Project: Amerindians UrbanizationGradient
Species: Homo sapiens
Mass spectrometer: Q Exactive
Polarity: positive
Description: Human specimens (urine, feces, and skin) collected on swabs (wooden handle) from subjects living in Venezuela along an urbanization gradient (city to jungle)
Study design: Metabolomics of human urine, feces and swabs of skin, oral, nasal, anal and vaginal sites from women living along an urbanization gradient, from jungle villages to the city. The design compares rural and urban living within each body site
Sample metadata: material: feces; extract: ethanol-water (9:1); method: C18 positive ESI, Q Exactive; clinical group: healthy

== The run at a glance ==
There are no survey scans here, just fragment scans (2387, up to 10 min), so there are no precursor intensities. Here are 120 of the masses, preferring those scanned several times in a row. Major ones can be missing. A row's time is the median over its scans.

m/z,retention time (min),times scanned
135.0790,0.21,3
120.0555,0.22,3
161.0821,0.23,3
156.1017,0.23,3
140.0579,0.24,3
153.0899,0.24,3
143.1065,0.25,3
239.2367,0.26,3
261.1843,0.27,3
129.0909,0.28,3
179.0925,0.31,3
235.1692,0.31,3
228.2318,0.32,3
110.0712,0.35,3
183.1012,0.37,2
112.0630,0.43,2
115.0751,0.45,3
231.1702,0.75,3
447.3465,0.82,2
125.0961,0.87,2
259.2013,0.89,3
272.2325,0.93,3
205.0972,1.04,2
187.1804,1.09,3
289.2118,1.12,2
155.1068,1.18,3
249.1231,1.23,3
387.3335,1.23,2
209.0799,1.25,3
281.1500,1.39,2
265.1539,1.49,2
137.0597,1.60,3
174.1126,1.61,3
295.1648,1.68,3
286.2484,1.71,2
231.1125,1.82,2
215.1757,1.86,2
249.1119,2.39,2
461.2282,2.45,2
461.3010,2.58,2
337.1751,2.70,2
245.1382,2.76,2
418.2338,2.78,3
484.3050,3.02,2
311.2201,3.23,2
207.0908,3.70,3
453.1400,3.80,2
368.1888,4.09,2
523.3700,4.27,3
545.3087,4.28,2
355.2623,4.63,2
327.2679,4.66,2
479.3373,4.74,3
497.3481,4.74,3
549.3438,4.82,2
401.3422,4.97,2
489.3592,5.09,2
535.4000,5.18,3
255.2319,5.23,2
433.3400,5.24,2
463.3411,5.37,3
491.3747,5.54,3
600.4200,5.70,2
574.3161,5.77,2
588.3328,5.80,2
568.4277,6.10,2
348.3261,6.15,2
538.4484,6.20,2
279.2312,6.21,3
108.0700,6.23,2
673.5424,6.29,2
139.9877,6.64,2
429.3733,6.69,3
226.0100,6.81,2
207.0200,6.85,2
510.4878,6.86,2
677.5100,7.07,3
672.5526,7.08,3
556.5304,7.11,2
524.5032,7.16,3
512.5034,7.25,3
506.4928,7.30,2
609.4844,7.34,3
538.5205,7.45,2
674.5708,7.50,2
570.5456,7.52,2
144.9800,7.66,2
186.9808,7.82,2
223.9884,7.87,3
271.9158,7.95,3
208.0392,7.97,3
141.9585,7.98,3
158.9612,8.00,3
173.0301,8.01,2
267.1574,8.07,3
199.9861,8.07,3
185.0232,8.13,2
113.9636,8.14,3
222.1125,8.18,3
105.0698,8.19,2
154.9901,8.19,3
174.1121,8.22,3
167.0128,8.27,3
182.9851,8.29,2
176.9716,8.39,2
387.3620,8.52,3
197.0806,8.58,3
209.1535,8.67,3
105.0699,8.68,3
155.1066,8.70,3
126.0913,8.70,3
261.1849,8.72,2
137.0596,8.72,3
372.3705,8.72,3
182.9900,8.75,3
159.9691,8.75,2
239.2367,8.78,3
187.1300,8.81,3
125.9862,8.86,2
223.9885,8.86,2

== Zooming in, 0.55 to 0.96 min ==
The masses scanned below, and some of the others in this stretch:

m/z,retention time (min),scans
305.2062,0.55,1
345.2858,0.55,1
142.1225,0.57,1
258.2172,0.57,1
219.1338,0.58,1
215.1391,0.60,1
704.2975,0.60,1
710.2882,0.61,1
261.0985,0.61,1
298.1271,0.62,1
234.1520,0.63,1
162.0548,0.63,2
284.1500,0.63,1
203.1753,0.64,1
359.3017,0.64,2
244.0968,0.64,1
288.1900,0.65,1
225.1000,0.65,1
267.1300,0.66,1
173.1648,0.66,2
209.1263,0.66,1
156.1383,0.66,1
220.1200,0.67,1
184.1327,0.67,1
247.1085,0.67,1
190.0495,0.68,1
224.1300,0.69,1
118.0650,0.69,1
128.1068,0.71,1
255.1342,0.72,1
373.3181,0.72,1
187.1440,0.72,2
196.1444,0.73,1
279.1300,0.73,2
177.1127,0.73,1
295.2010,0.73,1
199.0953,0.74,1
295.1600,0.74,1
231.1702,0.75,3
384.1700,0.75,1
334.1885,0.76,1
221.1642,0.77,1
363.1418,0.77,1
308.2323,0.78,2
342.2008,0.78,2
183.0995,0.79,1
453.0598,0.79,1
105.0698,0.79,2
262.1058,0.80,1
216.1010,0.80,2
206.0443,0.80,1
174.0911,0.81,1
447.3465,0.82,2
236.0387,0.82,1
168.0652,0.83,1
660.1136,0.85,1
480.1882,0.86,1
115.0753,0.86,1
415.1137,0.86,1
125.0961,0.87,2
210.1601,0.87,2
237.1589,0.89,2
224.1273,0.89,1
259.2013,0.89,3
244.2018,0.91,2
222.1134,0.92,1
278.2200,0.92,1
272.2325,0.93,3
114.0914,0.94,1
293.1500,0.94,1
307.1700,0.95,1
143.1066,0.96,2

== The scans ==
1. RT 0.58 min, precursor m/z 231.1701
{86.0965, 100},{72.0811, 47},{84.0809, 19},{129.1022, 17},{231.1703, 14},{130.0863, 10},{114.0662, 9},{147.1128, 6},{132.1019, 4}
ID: C11H23N2O3+; most likely C11H22N2O3 as [M+H]+. No structure assigned. (p = 0.97).
Peak assignments:
  231.1703 C11H23N2O3+ (precursor)
  147.1128 C6H15N2O2+ loss of C5H8O
  132.1019 C6H14NO2+ loss of C5H9NO
  130.0863 C6H12NO2+
  129.1022 C6H13N2O+
  86.0965 C5H12N+
  84.0809 C5H10N+
  72.0811 C4H10N+

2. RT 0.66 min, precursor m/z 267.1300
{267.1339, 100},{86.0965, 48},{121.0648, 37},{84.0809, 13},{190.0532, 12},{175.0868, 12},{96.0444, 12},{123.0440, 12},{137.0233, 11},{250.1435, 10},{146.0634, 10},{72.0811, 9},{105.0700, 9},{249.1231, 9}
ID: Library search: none. Formula candidates: C8H19N4O6+, score 0.23. Fragments with one fitting formula: 86.0965 C5H12N+, 84.0809 C5H10N+, 72.0811 C4H10N+. Commonly read as 86.0965 (leucine or isoleucine immonium), 84.0809 (lysine or pipecolate immonium), though other structures fit.

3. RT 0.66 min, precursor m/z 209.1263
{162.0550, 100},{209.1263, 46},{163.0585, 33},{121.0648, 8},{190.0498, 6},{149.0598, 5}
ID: Best ion formula, uncertain: C9H18N2NaO2+. This ion alone may not settle the call. Much of the strong signal is not assigned to this ion.

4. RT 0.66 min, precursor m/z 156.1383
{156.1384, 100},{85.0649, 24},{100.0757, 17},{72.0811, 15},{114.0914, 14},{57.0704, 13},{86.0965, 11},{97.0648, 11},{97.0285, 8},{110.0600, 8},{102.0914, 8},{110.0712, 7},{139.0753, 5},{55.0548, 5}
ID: C9H18NO+; most likely C9H17NO as [M+H]+. No structure assigned. (p = 0.82).
Ranked candidates for C9H17NO [M+H]+:
  N-but-3-enylpentanamide, C=CCCNC(=O)CCCC (6%)
  none of these (94%)
Peak assignments:
  156.1384 C9H18NO+ (precursor)
  114.0914 C6H12NO+ loss of C3H6
  102.0914 C5H12NO+ loss of C4H6
  100.0757 C5H10NO+ loss of C4H8
  97.0648 C6H9O+ loss of C3H9N
  86.0965 C5H12N+ loss of C4H6O
  85.0649 C5H9O+ loss of C4H9N
  72.0811 C4H10N+ loss of C5H8O
  57.0704 C4H9+ loss of C5H9NO
  55.0548 C4H7+

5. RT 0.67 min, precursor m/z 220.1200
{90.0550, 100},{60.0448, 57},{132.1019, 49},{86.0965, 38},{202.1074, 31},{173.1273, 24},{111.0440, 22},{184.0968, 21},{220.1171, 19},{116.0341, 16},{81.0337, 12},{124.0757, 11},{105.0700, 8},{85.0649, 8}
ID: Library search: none. No formula scored well. Fragments with one fitting formula: 90.0550 C3H8NO2+, 86.0965 C5H12N+, 60.0448 C2H6NO+. Commonly read as 86.0965 (leucine or isoleucine immonium), though other structures fit.

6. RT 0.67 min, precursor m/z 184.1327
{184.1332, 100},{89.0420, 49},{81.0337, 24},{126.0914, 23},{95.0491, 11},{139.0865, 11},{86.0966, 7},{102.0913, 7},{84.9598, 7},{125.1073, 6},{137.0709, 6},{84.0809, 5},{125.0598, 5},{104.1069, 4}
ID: Best ion formula, uncertain: C10H18NO2+.

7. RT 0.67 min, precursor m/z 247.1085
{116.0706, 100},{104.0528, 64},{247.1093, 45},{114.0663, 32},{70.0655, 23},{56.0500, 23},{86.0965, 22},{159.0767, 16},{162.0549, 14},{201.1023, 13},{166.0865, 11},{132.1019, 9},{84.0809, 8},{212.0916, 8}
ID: Best ion formula, uncertain: C13H15N2O3+. This scan alone may not settle the call. (p = 0.50).
Ranked candidates:
  Antineoplaston A10, O=C1CCC(NC(=O)Cc2ccccc2)C(=O)N1 as [M+H]+ (25%)
  Phenylacetylglutamine, NC(=O)CCC(NC(=O)Cc1ccccc1)C(=O)O as [M+H-H2O]+ (19%)
  none of these (56%)
Peak assignments:
  247.1093 C13H15N2O3+ (precursor)
  201.1023 C12H13N2O+ loss of CH2O2
  166.0865 C9H12NO2+ loss of C4H3NO
  162.0549 C9H8NO2+ loss of C4H7NO
  159.0767 C6H11N2O3+ loss of C7H4
  116.0706 C5H10NO2+
  84.0809 C5H10N+
  70.0655 C4H8N+
  56.0500 C3H6N+

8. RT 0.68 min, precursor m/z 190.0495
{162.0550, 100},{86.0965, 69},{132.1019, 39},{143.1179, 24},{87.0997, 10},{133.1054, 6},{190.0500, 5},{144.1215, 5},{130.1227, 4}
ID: C10H8NO3+; most likely C10H7NO3 as [M+H]+. No structure assigned. Much of the strong signal is not assigned to this ion.

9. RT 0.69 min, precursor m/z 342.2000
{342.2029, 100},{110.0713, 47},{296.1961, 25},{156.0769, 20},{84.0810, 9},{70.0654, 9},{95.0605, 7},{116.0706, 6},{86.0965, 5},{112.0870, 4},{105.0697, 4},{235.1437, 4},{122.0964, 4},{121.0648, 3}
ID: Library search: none. Formula candidates: C16H28N3O5+, score 0.70; C14H29N3NaO5+, score 0.10. If right, neutral C16H27N3O5, [M+H]+. If C16H28N3O5+: peaks explained: 296.1961 C15H26N3O3+, 235.1437 C13H19N2O2+, 156.0769 C6H10N3O2+, 122.0964 C8H12N+, 121.0648 C8H9O+, 116.0706 C5H10NO2+, 112.0870 C5H10N3+, 110.0713 C5H8N3+, 105.0697 C8H9+, 95.0605 C5H7N2+, 86.0965 C5H12N+, 84.0810 C5H10N+, 70.0654 C4H8N+. Precursor loses CH2O2 to 296.1961.

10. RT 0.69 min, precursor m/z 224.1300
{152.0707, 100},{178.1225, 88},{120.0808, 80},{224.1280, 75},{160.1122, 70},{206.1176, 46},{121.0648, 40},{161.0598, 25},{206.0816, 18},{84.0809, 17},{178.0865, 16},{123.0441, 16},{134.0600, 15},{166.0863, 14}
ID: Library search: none. No formula scored well. Fragments with one fitting formula: 160.1122 C11H14N+, 120.0808 C8H10N+, 84.0809 C5H10N+. Commonly read as 120.0808 (phenylalanine immonium), 84.0809 (lysine or pipecolate immonium), though other structures fit.

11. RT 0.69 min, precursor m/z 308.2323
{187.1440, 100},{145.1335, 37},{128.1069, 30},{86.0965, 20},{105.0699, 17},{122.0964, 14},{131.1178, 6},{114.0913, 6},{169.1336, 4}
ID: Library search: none. Formula candidates: C17H30N3O2+, score 0.60. If C17H30N3O2+: assigned ions: 187.1440 C9H19N2O2+, 169.1336 C9H17N2O+, 145.1335 C7H17N2O+, 131.1178 C6H15N2O+, 128.1069 C7H14NO+, 122.0964 C8H12N+, 114.0913 C6H12NO+, 105.0699 C8H9+, 86.0965 C5H12N+.

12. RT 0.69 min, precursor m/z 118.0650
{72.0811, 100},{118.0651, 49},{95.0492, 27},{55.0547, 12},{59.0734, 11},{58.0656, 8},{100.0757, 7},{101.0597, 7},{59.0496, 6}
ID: Best ion formula, uncertain: C8H8N+.

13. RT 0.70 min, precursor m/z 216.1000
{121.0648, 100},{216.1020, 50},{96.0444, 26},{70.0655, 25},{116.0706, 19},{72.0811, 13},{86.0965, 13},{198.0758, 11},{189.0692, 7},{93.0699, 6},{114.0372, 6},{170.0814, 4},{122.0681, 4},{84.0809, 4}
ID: C13H14NO2+; most likely C13H13NO2 as [M+H]+. No structure assigned. (p = 0.82).
Peak assignments:
  216.1020 C13H14NO2+ (precursor)
  121.0648 C8H9O+ loss of C5H5NO
  116.0706 C5H10NO2+
  96.0444 C5H6NO+
  93.0699 C7H9+
  84.0809 C5H10N+
  70.0655 C4H8N+

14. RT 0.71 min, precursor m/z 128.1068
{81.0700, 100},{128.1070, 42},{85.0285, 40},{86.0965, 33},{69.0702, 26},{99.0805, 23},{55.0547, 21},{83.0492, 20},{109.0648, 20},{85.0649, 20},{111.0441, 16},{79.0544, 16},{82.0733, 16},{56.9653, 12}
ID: C7H14NO+; most likely C7H13NO as [M+H]+. No structure assigned. (p = 0.83).
Peak assignments:
  128.1070 C7H14NO+ (precursor)
  99.0805 C6H11O+ loss of CH3N
  86.0965 C5H12N+ loss of C2H2O
  85.0649 C5H9O+ loss of C2H5N
  83.0492 C5H7O+ loss of C2H7N
  81.0700 C6H9+ loss of CH5NO
  79.0544 C6H7+
  69.0702 C5H9+ loss of C2H5NO
  55.0547 C4H7+ loss of C3H7NO

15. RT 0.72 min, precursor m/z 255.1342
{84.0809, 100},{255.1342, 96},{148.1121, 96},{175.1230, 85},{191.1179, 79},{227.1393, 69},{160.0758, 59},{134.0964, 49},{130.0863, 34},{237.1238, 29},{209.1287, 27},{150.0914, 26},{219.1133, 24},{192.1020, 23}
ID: The ion is C12H19N2O4+. (p = 0.99). Class: Carboxylic acids and derivatives.
Ranked candidates for C12H18N2O4 [M+H]+:
  Furosine, NC(CCCCNCC(=O)c1ccco1)C(=O)O (6%)
  pyrraline, NC(CCCCn1c(C=O)ccc1CO)C(=O)O (4%)
  none of these (90%)
Peak assignments:
  255.1342 C12H19N2O4+ (precursor)
  237.1238 C12H17N2O3+ loss of H2O
  227.1393 C11H19N2O3+ loss of CO
  219.1133 C12H15N2O2+ loss of 2 H2O
  209.1287 C11H17N2O2+ loss of CH2O2
  192.1020 C11H14NO2+ loss of CH5NO2
  191.1179 C11H15N2O+ loss of CH2O2 + H2O
  175.1230 C11H15N2+ loss of CH4O4
  160.0758 C10H10NO+
  150.0914 C9H12NO+
  148.1121 C10H14N+
  134.0964 C9H12N+
  130.0863 C6H12NO2+
  84.0809 C5H10N+

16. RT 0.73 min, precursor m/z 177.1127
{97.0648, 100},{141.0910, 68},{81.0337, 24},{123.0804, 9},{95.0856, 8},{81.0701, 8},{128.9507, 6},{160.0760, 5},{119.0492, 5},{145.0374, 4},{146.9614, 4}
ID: C8H17O4+; most likely C8H16O4 as [M+H]+. No structure assigned. (p = 0.94).
Ranked candidates for C8H16O4 [M+H]+:
  CC(O)C1(O)CCC(O)OC1C (in silico) (18%)
  2,3-Dihydropyrenophorolic acid, CC(O)CCC(O)CCC(=O)O (4%)
  none of these (78%)
Peak assignments:
  141.0910 C8H13O2+ loss of 2 H2O
  123.0804 C8H11O+ loss of 3 H2O
  97.0648 C6H9O+
  95.0856 C7H11+
  81.0701 C6H9+
  81.0337 C5H5O+

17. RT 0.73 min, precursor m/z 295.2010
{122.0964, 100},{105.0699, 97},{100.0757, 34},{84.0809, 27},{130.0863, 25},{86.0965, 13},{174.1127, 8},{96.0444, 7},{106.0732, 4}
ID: Best ion formula, uncertain: C16H27N2O3+. (p = 0.59).
Peak assignments:
  174.1127 C8H16NO3+
  130.0863 C6H12NO2+
  122.0964 C8H12N+
  105.0699 C8H9+
  100.0757 C5H10NO+
  96.0444 C5H6NO+
  86.0965 C5H12N+
  84.0809 C5H10N+

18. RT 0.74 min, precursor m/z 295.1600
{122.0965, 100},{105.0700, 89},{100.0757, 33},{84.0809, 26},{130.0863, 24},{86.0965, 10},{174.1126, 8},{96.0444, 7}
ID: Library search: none. No formula scored well. Fragments with one fitting formula: 122.0965 C8H12N+, 86.0965 C5H12N+, 84.0809 C5H10N+. Commonly read as 84.0809 (lysine or pipecolate immonium), though other structures fit.

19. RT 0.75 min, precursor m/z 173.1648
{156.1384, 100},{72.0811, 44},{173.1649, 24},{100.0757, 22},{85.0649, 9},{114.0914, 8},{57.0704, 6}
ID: Appears at about the same time as scan 4, and the two masses fit one molecule, C9H17NO, as [M+H]+ there and [M+NH4]+ here. The ion is then C9H21N2O+.
Peak assignments:
  173.1649 C9H21N2O+ (precursor)
  156.1384 C9H18NO+ loss of NH3
  114.0914 C6H12NO+ loss of C3H9N
  100.0757 C5H10NO+ loss of C4H11N
  85.0649 C5H9O+ loss of C4H12N2
  72.0811 C4H10N+
  57.0704 C4H9+

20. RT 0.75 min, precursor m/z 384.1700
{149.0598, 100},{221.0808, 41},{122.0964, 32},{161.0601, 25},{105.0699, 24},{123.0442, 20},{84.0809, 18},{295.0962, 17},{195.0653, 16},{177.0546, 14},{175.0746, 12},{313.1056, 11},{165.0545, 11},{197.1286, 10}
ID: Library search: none. No formula scored well. Fragments with one fitting formula: 122.0964 C8H12N+, 105.0699 C8H9+, 84.0809 C5H10N+. Commonly read as 84.0809 (lysine or pipecolate immonium), though other structures fit.

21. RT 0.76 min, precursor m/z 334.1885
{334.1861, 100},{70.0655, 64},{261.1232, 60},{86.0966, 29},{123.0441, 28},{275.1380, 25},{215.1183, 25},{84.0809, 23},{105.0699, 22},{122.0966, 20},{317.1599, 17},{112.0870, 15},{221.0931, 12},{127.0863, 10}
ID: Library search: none. No formula scored well. Fragments with one fitting formula: 122.0966 C8H12N+, 105.0699 C8H9+, 86.0966 C5H12N+, 84.0809 C5H10N+, 70.0655 C4H8N+. Commonly read as 86.0966 (leucine or isoleucine immonium), 84.0809 (lysine or pipecolate immonium), 70.0655 (proline immonium), though other structures fit.

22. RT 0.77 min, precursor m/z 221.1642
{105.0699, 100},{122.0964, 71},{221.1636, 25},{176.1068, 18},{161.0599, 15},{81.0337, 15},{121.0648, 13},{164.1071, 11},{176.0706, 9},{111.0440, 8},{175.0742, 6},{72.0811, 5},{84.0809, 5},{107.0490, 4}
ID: Best ion formula, uncertain: C13H21N2O+. (p = 0.55).
Ranked candidates for C13H20N2O [M+H]+:
  5-amino-N-(2-phenylethyl)pentanamide, NCCCCC(=O)NCCc1ccccc1 (22%)
  4-amino-N-(2-phenylethyl)pentanamide, CC(N)CCC(=O)NCCc1ccccc1 (7%)
  3-(methylamino)-N-(2-phenylethyl)butanamide, CNC(C)CC(=O)NCCc1ccccc1 (6%)
  none of these (65%)
Peak assignments:
  221.1636 C13H21N2O+ (precursor)
  176.1068 C11H14NO+ loss of C2H7N
  164.1071 C10H14NO+ loss of C3H7N
  122.0964 C8H12N+ loss of C5H9NO
  121.0648 C8H9O+
  107.0490 C7H7O+
  105.0699 C8H9+
  84.0809 C5H10N+
  81.0337 C5H5O+
  72.0811 C4H10N+

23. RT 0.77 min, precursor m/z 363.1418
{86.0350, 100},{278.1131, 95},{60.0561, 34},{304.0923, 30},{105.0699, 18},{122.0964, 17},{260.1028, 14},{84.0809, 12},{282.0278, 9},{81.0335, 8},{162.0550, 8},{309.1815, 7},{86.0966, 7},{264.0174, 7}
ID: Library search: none. No formula scored well. Fragments with one fitting formula: 122.0964 C8H12N+, 105.0699 C8H9+, 86.0966 C5H12N+, 84.0809 C5H10N+.

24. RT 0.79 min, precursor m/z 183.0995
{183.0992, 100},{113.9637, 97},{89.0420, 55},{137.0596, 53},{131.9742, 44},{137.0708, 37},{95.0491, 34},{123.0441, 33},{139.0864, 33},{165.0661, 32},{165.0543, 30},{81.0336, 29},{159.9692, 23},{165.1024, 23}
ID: Best ion formula, uncertain: C6H11N6O+.

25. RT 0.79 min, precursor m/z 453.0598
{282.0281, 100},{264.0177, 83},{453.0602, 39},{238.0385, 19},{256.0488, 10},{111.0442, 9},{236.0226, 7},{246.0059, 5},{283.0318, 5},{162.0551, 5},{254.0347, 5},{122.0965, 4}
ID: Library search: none. Formula candidates: C18H17N2O10S+, score 0.39.

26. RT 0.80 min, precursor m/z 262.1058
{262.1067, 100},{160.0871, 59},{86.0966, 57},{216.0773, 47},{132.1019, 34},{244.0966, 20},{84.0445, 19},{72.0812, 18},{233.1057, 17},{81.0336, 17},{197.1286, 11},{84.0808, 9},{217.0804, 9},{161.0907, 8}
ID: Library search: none. No formula scored well. Precursor loses H2O to 244.0966. Fragments with one fitting formula: 86.0966 C5H12N+, 84.0808 C5H10N+, 84.0445 C4H6NO+, 72.0812 C4H10N+. Commonly read as 86.0966 (leucine or isoleucine immonium), 84.0808 (lysine or pipecolate immonium), 84.0445 (glutamate or glutamine fragment), though other structures fit.

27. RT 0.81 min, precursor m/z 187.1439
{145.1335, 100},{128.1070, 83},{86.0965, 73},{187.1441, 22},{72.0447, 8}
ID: [M+H]+ of N-(5-acetamidopentyl)acetamide (C9H18N2O2); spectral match. CC(=O)NCCCCCNC(C)=O.
Peak assignments:
  187.1441 C9H19N2O2+ (precursor)
  145.1335 C7H17N2O+ loss of C2H2O
  128.1070 C7H14NO+ (*CCCCCNC(C)=O)
  86.0965 C5H12N+
  72.0447 C3H6NO+

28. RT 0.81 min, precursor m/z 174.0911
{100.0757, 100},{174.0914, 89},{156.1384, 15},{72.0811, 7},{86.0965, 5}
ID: Best ion formula, uncertain: C11H12NO+. This scan alone may not settle the call.

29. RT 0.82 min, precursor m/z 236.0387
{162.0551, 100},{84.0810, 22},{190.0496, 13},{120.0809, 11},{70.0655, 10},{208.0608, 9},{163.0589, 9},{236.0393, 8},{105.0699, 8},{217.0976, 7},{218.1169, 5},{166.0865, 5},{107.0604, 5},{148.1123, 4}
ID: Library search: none. Formula candidates: C11H10NO3S+, score 0.39. Fragments with one fitting formula: 105.0699 C8H9+.

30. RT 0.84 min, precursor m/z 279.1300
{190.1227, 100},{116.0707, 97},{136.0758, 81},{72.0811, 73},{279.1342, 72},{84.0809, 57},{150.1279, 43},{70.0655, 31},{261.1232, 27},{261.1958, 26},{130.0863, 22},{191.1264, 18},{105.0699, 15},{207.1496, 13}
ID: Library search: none. No formula scored well. Fragments with one fitting formula: 150.1279 C10H16N+, 116.0707 C5H10NO2+, 105.0699 C8H9+, 84.0809 C5H10N+, 72.0811 C4H10N+, 70.0655 C4H8N+. Commonly read as 84.0809 (lysine or pipecolate immonium), 70.0655 (proline immonium), though other structures fit.

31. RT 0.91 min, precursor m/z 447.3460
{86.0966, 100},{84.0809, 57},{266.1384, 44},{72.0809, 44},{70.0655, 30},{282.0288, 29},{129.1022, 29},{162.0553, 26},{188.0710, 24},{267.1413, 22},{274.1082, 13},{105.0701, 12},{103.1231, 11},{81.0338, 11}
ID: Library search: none. No formula scored well. Fragments with one fitting formula: 105.0701 C8H9+, 103.1231 C5H15N2+, 86.0966 C5H12N+, 84.0809 C5H10N+, 81.0338 C5H5O+, 72.0809 C4H10N+, 70.0655 C4H8N+. Commonly read as 86.0966 (leucine or isoleucine immonium), 84.0809 (lysine or pipecolate immonium), 70.0655 (proline immonium), though other structures fit.

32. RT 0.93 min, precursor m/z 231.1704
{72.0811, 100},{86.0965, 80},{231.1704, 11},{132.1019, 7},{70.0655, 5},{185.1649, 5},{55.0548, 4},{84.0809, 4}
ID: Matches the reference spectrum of ValylIsoleucine. Formula C11H22N2O3, ion [M+H]+, structure CCC(C)C(NC(=O)C(N)C(C)C)C(=O)O. Isomers are not excluded.
Peak assignments:
  231.1704 C11H23N2O3+ (precursor)
  185.1649 C10H21N2O+ loss of CH2O2
  132.1019 C6H14NO2+ loss of C5H9NO
  86.0965 C5H12N+
  84.0809 C5H10N+
  72.0811 C4H10N+
  70.0655 C4H8N+
  55.0548 C4H7+

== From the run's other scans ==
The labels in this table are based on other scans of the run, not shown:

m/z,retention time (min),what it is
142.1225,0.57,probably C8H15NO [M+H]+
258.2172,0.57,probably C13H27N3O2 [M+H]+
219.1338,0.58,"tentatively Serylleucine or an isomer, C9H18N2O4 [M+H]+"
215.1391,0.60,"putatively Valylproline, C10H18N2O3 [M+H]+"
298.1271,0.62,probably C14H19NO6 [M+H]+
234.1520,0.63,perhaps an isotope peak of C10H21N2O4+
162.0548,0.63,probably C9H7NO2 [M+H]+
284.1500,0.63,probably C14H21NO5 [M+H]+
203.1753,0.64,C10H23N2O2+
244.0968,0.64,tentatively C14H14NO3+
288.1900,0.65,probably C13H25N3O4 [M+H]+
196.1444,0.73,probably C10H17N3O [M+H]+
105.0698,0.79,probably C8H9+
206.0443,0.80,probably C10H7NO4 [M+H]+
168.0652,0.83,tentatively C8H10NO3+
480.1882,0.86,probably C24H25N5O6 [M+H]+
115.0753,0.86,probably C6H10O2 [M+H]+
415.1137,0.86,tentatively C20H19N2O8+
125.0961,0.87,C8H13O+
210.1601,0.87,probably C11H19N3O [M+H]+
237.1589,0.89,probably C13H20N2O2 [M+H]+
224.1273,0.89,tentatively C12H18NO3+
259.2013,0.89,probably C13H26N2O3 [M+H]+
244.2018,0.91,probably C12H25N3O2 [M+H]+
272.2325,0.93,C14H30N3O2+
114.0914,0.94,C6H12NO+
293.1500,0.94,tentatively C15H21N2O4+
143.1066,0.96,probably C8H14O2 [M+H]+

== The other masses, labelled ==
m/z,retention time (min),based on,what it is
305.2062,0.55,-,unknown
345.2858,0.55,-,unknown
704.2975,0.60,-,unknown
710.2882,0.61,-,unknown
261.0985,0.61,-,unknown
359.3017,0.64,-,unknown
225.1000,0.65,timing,probably [M+K]+ of the molecule that gives 187.1440 (putatively N-(5-acetamidopentyl)acetamide)
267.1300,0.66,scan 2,unknown
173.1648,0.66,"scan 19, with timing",probably [M+NH4]+ of the molecule that gives 156.1383 (C9H17NO)
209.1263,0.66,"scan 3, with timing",probably [M+Na]+ of the molecule that gives 187.1440 (putatively N-(5-acetamidopentyl)acetamide)
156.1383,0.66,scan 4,probably C9H17NO [M+H]+
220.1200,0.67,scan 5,unknown
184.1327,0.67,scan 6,tentatively C10H18NO2+
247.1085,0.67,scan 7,tentatively C13H15N2O3+
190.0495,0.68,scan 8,probably C10H7NO3 [M+H]+ (the spectrum may be mixed)
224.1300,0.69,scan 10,unknown
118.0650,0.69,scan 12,tentatively C8H8N+
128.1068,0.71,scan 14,probably C7H13NO [M+H]+
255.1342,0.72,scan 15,C12H19N2O4+
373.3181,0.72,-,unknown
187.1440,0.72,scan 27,"putatively N-(5-acetamidopentyl)acetamide, C9H18N2O2 [M+H]+"
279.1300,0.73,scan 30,unknown
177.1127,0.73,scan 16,probably C8H16O4 [M+H]+
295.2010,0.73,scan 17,tentatively C16H27N2O3+
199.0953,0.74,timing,probably [M+Na]+ of the molecule that gives 177.1127 (C8H16O4)
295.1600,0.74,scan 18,unknown
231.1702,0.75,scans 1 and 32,"putatively ValylIsoleucine or an isomer, C11H22N2O3 [M+H]+"
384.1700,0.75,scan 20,unknown
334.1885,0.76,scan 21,unknown
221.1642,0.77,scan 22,tentatively C13H21N2O+
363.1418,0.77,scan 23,unknown
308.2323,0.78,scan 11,unknown
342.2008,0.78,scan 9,unknown
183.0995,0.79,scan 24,tentatively C6H11N6O+
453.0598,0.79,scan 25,unknown
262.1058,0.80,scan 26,unknown
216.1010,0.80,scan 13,probably C13H13NO2 [M+H]+
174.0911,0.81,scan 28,tentatively C11H12NO+
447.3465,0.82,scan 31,unknown
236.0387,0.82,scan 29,unknown
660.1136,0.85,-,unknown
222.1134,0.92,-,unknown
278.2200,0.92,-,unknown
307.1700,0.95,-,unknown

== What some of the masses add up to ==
- At 0.66 min, 2 masses probably come from one molecule, C9H17NO: 156.1383 [M+H]+ and 173.1648 [M+NH4]+.
- At 0.72 min, 3 masses probably come from one molecule, putatively N-(5-acetamidopentyl)acetamide (C9H18N2O2): 187.1440 [M+H]+, 209.1263 [M+Na]+ and 225.1000 [M+K]+.
- At 0.73 min, 2 masses probably come from one molecule, C8H16O4: 177.1127 [M+H]+ and 199.0953 [M+Na]+.